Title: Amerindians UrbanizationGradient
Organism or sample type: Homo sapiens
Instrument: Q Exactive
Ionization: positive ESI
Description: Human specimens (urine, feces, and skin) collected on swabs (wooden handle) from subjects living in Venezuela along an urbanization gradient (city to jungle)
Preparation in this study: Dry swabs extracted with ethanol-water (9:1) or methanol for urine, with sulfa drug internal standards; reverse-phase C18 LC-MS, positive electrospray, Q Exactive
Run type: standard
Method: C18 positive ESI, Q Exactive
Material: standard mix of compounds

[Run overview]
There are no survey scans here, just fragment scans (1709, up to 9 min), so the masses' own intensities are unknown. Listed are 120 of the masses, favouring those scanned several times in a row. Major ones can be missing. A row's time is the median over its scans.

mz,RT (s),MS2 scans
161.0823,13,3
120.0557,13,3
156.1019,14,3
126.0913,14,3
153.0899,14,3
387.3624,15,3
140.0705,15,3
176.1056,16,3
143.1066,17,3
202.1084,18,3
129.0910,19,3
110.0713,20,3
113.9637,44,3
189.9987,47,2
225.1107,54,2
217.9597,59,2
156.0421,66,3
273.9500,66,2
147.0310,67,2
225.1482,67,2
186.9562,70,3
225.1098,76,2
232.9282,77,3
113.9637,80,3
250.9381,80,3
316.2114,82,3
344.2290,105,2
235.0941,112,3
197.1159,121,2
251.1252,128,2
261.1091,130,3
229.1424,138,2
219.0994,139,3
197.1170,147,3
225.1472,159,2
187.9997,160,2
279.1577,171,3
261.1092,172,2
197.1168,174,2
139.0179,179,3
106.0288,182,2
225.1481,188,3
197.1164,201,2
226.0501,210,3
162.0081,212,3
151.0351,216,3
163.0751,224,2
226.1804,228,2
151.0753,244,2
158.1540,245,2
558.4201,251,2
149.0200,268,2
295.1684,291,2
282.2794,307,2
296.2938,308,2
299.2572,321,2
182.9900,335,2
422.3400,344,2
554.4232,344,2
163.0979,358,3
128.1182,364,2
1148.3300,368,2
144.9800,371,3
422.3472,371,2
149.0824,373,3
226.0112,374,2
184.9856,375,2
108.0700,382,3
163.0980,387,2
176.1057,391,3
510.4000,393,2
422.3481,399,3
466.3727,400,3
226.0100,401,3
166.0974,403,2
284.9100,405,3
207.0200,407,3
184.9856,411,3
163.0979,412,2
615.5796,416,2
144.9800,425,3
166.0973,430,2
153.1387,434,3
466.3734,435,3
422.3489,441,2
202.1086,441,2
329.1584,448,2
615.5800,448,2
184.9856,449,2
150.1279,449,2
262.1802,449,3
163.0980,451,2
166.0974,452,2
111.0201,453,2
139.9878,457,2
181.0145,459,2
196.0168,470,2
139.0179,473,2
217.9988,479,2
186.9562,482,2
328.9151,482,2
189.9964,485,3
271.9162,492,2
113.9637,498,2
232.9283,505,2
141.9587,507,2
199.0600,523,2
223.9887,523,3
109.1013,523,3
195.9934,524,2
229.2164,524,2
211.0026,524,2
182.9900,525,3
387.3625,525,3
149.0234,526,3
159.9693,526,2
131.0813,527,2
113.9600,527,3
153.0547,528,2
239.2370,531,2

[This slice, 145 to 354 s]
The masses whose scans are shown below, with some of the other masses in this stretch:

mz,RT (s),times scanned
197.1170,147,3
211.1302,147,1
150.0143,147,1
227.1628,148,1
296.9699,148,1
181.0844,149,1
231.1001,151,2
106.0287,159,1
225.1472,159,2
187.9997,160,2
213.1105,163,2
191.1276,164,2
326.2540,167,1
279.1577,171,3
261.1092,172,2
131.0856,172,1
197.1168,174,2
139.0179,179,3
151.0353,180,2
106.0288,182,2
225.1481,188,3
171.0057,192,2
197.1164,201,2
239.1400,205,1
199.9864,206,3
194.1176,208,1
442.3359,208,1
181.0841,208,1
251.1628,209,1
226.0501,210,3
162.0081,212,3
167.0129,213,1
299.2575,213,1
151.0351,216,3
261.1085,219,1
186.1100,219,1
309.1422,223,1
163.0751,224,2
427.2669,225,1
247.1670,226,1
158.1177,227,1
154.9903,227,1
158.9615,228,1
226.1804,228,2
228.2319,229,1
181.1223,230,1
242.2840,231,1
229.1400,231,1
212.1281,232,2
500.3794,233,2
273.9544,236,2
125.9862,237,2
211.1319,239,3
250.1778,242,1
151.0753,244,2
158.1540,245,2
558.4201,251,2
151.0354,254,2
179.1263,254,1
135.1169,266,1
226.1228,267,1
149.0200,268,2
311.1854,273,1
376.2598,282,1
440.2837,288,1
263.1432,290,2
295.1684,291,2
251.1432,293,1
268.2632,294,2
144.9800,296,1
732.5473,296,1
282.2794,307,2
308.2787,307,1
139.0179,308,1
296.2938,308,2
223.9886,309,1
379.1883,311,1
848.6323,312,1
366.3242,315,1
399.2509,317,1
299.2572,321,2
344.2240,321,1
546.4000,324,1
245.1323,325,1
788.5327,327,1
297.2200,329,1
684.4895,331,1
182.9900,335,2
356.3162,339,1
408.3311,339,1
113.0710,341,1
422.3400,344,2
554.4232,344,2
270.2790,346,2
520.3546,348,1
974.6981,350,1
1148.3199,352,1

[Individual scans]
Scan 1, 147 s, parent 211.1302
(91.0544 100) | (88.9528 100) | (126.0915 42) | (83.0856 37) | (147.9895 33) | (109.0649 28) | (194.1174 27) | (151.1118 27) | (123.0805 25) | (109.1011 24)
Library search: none. Formula: undetermined. By mass alone: 83.0856 C6H11+.

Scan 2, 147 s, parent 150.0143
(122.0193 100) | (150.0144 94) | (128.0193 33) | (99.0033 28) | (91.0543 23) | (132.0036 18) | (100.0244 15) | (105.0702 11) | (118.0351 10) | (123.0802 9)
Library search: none. Formula: undetermined. Mass differences fit H2O to 132.0036, CO to 122.0193.

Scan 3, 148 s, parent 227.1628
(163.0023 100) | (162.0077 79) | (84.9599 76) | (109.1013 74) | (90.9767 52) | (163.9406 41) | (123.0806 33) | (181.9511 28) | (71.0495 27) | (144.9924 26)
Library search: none. Formula: undetermined. By mass alone: 123.0806 C8H11O+, 109.1013 C8H13+, 71.0495 C4H7O+.

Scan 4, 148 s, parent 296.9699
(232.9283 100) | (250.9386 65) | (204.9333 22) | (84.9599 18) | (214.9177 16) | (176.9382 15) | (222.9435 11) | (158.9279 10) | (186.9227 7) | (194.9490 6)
Likely inorganic or metal-containing ion. (p = 0.80)

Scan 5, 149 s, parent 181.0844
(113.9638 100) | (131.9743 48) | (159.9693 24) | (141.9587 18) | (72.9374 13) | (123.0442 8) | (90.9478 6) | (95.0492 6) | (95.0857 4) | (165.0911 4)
Likely inorganic or metal-containing ion. (p = 0.80)

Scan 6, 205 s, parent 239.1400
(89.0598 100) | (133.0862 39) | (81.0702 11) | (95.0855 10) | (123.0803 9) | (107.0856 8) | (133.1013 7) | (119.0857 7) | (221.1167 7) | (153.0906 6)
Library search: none. Ranked ion formulas (unconfirmed): C12H19N2O3+ 0.10. By mass alone: 133.1013 C10H13+, 133.0862 C6H13O3+, 119.0857 C9H11+, 107.0856 C8H11+, 95.0855 C7H11+, 89.0598 C4H9O2+, 81.0702 C6H9+.

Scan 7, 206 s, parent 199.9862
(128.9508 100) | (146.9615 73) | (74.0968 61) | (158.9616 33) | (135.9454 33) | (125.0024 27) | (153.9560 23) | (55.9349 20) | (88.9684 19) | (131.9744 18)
Likely inorganic or metal-containing ion. (p = 0.80)

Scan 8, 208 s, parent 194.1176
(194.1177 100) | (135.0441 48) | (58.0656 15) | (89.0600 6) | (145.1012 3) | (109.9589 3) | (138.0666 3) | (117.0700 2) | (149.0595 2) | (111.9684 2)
[M]+ of C11H16NO2; best candidate, uncertain: (4-carboxyphenyl)methyl-trimethylazanium, C[N+](C)(C)Cc1ccc(C(=O)O)cc1. (p = 0.54).
Chance of each structure for C11H16NO2 [M]+:
0.54 (4-carboxyphenyl)methyl-trimethylazanium, C[N+](C)(C)Cc1ccc(C(=O)O)cc1
0.06 (3-carboxyphenyl)methyl-trimethylazanium, C[N+](C)(C)Cc1cccc(C(=O)O)c1
0.40 other
Peaks:
58.0656 C3H8N+
117.0700 C9H9+ loss of C2H7NO2
135.0441 C8H7O2+ loss of C3H9N
149.0595 C9H9O2+ loss of C2H7N
194.1177 precursor

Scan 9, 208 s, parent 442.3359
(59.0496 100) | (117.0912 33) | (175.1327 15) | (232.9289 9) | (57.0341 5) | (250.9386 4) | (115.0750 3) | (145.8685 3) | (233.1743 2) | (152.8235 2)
Likely PPG (7), CC(O)COC(C)COC(C)COC(C)COC(C)COC(C)COC(C)CO (C21H44O8, [M+NH4]+). (p = 0.85).
Chance of each structure for C21H44O8 [M+NH4]+:
0.85 PPG (7), CC(O)COC(C)COC(C)COC(C)COC(C)COC(C)COC(C)CO
0.03 CC(O)COCC(C)OCC(C)OCC(C)OCC(C)OCC(C)OCC(C)O
0.12 other
Peaks:
57.0341 C3H5O+
59.0496 C3H7O+
117.0912 C6H13O2+
175.1327 C9H19O3+

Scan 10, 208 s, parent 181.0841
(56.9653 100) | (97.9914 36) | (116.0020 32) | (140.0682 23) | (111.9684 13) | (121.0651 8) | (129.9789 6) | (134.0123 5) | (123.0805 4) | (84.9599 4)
Ion formula probably C8H14NaO3+. This spectrum alone may not be enough to confirm it. Some main peaks are unassigned, so the spectrum may be mixed.

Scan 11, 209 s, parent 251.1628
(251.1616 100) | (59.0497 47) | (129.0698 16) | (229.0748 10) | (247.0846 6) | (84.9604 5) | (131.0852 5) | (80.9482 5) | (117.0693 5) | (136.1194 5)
Ion formula probably C13H24NaO3+. This scan alone may not settle the call. (p = 0.72).
Peaks:
59.0497 C3H7O+
117.0693 C9H9+
131.0852 C10H11+
251.1616 precursor

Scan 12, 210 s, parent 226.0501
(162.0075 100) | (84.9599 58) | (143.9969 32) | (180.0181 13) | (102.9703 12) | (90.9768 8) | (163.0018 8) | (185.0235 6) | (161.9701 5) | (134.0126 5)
Reads as calcium adduct ion (CaC7H12N3O3+). (p = 0.79)

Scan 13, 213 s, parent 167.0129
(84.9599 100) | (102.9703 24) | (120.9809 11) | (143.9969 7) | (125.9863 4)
Likely inorganic or metal-containing ion. (p = 0.80)

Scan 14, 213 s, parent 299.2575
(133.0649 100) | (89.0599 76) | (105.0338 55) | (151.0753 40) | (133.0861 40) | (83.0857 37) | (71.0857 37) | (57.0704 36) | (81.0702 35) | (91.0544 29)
Ion C18H35O3+, likely [M+H]+ of C18H34O3; structure open. (p = 0.84).
Peaks:
57.0704 C4H9+
71.0857 C5H11+
81.0702 C6H9+
83.0857 C6H11+
91.0544 C7H7+

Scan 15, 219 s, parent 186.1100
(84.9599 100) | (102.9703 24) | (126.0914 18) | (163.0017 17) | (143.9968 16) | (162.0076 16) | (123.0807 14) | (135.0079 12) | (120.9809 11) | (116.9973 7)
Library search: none. Formula: undetermined.

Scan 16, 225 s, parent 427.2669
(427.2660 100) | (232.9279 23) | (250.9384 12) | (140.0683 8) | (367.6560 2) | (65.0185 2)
Ion formula C21H40NaO7+; adduct and structure open. This ion alone may not settle the call.

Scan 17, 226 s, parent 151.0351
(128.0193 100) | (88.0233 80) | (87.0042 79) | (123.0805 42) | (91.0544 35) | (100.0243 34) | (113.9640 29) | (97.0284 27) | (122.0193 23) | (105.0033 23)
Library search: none. Formula: undetermined. By mass alone: 97.0284 C5H5O2+.

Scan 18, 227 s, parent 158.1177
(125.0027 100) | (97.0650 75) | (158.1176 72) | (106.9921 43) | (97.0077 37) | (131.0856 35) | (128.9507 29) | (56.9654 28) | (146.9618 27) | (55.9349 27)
Ion formula probably C8H16NO2+. This scan alone may not settle the call. Some main peaks are unassigned, so the spectrum may be mixed.

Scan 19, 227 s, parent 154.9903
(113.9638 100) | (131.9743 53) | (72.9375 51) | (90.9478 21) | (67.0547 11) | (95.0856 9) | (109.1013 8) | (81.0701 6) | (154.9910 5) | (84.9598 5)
Likely inorganic or metal-containing ion. (p = 0.80)

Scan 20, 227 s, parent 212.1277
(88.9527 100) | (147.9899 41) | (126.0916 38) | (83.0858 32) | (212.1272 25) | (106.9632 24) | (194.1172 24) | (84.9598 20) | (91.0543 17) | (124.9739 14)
Ion formula probably C11H18NO3+. Some main peaks are unassigned, so the spectrum may be mixed.

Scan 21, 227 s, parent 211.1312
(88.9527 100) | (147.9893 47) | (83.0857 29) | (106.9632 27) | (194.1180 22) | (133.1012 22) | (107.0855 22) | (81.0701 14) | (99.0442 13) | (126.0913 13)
Ion formula probably C10H20NaO3+. This spectrum alone may not be enough to confirm it. Some main peaks are unassigned, so the spectrum may be mixed.

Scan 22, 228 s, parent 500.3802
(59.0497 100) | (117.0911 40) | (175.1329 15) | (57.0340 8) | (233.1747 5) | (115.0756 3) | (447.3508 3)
Likely PPG (8), CC(O)COC(C)COC(C)COC(C)COC(C)COC(C)COC(C)COC(C)CO (C24H50O9, [M+NH4]+). (p = 0.72).
Chance of each structure for C24H50O9 [M+NH4]+:
0.72 PPG (8), CC(O)COC(C)COC(C)COC(C)COC(C)COC(C)COC(C)COC(C)CO
0.06 CC(O)COC(C)COC(C)COC(C)COCC(C)OCC(C)OCC(C)OCC(C)O
0.22 other
Peaks:
57.0340 C3H5O+
59.0497 C3H7O+
117.0911 C6H13O2+
175.1329 C9H19O3+
233.1747 C12H25O4+

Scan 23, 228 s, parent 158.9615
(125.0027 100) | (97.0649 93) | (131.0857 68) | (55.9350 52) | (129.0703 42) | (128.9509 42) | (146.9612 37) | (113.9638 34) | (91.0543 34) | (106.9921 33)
Likely salt cluster ion. (p = 0.97)

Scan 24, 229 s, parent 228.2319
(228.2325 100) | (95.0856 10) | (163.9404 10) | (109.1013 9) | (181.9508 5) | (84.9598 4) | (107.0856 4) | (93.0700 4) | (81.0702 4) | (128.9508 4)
Ion formula probably C14H30NO+. This scan alone may not settle the call.

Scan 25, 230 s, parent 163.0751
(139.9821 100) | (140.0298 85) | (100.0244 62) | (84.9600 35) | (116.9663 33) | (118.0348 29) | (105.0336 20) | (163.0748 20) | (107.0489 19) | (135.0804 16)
Ion formula probably C10H11O2+. May be an in-source fragment. Some main peaks are unassigned, so the spectrum may be mixed.

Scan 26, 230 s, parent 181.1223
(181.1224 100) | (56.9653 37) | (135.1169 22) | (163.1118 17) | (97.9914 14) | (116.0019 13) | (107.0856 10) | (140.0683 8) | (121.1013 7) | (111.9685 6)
Ion formula C11H17O2+; adduct and structure open. (p = 1.00).
Peaks:
107.0856 C8H11+ loss of C3H6O2
121.1013 C9H13+ loss of C2H4O2
135.1169 C10H15+ loss of CH2O2
163.1118 C11H15O+ loss of H2O
181.1224 precursor

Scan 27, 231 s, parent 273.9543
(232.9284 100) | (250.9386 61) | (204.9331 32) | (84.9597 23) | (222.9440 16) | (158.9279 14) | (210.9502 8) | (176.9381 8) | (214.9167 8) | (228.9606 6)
Likely inorganic or metal-containing ion. (p = 0.80)

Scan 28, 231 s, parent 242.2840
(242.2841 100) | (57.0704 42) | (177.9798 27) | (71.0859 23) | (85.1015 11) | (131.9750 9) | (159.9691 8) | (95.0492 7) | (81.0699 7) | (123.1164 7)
Ion formula C16H36N+; adduct and structure open.

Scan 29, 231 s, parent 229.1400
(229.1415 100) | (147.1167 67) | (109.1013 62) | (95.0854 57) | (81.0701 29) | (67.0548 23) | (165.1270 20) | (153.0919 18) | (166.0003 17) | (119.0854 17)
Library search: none. Formula: undetermined.

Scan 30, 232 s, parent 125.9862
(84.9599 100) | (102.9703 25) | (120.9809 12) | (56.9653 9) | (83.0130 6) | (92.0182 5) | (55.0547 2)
Reads as calcium adduct ion (CaC3H4NO2+). (p = 0.65)

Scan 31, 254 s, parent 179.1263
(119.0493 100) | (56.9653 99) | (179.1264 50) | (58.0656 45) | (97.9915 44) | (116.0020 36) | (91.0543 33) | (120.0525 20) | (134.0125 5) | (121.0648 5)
Ion formula C11H16NO+; adduct and structure open. What was isolated is the M+1 isotope of that ion.

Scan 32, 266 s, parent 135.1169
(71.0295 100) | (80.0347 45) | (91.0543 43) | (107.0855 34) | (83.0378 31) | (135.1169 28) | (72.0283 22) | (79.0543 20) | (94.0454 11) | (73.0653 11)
Ion formula C10H15+; adduct and structure open. Some main peaks are unassigned, so the spectrum may be mixed.

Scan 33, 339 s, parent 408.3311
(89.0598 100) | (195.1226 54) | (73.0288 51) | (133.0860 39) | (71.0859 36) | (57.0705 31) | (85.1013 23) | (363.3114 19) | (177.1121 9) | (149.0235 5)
Tentatively 2-[2-[2-(2-dodecoxyethoxy)ethoxy]ethoxy]ethyl formate, CCCCCCCCCCCCOCCOCCOCCOCCOC=O or a related isomer (C21H42O6, [M+NH4]+). (p = 0.70). Class: Carboxylic acids and derivatives.
Peaks:
57.0705 C4H9+
71.0859 C5H11+
73.0288 C3H5O2+
85.1013 C6H13+
195.1226 C8H19O5+
363.3114 C20H43O5+ loss of CH3NO

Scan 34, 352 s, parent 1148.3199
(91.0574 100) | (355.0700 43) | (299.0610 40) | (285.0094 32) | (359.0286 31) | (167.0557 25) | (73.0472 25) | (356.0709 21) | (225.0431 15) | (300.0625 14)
Likely siloxane background ion. (p = 0.95)

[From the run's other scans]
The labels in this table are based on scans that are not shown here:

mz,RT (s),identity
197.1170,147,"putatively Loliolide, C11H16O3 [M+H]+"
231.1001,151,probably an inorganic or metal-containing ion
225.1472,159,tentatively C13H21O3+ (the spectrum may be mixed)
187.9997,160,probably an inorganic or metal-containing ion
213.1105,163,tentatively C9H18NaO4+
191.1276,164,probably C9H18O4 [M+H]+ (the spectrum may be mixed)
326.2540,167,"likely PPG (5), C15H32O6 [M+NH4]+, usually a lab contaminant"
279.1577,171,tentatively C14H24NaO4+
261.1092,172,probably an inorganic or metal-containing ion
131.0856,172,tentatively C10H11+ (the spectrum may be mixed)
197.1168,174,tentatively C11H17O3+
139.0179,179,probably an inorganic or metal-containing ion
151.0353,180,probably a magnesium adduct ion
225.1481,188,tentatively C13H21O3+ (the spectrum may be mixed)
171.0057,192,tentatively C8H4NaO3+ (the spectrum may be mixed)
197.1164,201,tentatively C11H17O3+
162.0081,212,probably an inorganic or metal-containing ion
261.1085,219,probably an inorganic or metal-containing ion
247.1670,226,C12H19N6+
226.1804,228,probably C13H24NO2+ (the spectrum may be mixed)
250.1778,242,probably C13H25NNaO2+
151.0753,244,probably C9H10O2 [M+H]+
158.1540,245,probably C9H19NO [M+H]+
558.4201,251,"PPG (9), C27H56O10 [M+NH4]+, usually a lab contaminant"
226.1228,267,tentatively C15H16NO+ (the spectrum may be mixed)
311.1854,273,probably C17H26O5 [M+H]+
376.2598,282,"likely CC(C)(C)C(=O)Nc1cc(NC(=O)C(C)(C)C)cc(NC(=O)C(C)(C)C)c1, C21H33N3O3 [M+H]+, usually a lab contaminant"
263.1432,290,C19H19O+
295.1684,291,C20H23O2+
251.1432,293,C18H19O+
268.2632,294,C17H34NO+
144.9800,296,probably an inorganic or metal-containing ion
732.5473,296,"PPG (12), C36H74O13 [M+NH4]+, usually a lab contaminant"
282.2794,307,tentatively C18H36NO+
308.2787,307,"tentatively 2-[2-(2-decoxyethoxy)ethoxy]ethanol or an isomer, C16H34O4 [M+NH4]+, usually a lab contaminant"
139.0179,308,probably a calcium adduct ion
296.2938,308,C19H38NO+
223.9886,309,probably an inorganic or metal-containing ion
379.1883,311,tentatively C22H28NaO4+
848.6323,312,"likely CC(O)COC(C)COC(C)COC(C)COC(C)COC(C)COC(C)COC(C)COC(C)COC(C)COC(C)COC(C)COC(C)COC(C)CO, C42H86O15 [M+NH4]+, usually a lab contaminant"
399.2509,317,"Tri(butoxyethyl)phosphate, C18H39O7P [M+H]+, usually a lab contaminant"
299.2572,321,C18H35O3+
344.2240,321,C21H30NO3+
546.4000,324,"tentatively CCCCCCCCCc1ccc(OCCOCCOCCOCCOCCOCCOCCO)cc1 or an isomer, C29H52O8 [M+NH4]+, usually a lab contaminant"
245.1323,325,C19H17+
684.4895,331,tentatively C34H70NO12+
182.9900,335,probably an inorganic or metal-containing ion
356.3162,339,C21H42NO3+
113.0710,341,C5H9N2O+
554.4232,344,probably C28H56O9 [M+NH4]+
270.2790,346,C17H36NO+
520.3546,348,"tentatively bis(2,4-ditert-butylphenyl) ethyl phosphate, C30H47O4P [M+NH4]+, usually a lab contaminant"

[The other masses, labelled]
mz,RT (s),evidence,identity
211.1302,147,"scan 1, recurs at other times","unlabelled (perhaps background, or a peak's tail)"
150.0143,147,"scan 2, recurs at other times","unlabelled (perhaps background, or a peak's tail)"
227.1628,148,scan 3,unlabelled
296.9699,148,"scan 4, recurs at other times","probably an inorganic or metal-containing ion (perhaps background, or a peak's tail)"
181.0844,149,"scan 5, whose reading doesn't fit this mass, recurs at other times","unlabelled (perhaps background, or a peak's tail)"
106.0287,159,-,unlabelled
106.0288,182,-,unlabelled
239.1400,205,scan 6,unlabelled
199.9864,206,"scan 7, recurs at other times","probably an inorganic or metal-containing ion (perhaps background, or a peak's tail)"
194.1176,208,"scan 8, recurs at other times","tentatively (4-carboxyphenyl)methyl-trimethylazanium, C11H16NO2 [M]+, usually a lab contaminant (perhaps background, or a peak's tail)"
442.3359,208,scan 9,"likely PPG (7), C21H44O8 [M+NH4]+, usually a lab contaminant"
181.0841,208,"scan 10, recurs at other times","tentatively C8H14NaO3+ (the spectrum may be mixed) (perhaps background, or a peak's tail)"
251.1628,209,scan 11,tentatively C13H24NaO3+
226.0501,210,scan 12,probably a calcium adduct ion
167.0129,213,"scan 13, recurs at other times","probably an inorganic or metal-containing ion (perhaps background, or a peak's tail)"
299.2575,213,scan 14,probably C18H34O3 [M+H]+
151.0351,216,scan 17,unlabelled
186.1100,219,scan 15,unlabelled
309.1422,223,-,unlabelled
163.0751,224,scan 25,tentatively C10H11O2+ (the spectrum may be mixed)
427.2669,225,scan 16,probably C21H40NaO7+
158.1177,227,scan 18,tentatively C8H16NO2+ (the spectrum may be mixed)
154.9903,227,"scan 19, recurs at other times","probably an inorganic or metal-containing ion (perhaps background, or a peak's tail)"
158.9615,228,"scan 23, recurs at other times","probably a salt cluster ion (perhaps background, or a peak's tail)"
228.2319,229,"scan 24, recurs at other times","tentatively C14H30NO+ (perhaps background, or a peak's tail)"
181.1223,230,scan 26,C11H17O2+
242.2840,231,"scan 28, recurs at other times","probably C16H36N+ (perhaps background, or a peak's tail)"
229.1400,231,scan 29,unlabelled
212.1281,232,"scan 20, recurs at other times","tentatively C11H18NO3+ (the spectrum may be mixed) (perhaps background, or a peak's tail)"
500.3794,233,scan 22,"likely PPG (8), C24H50O9 [M+NH4]+, usually a lab contaminant"
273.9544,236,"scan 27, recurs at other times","probably an inorganic or metal-containing ion (perhaps background, or a peak's tail)"
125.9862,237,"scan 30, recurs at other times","probably a calcium adduct ion (perhaps background, or a peak's tail)"
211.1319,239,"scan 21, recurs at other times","tentatively C10H20NaO3+ (the spectrum may be mixed) (perhaps background, or a peak's tail)"
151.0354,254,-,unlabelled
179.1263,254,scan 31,perhaps an isotope peak of C11H16NO+
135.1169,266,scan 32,probably C10H15+ (the spectrum may be mixed)
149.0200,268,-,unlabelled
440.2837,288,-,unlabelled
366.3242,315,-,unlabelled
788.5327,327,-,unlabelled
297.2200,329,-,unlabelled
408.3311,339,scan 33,"tentatively 2-[2-[2-(2-dodecoxyethoxy)ethoxy]ethoxy]ethyl formate or an isomer, C21H42O6 [M+NH4]+, usually a lab contaminant"
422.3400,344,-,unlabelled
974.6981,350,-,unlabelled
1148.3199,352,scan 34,probably a siloxane background ion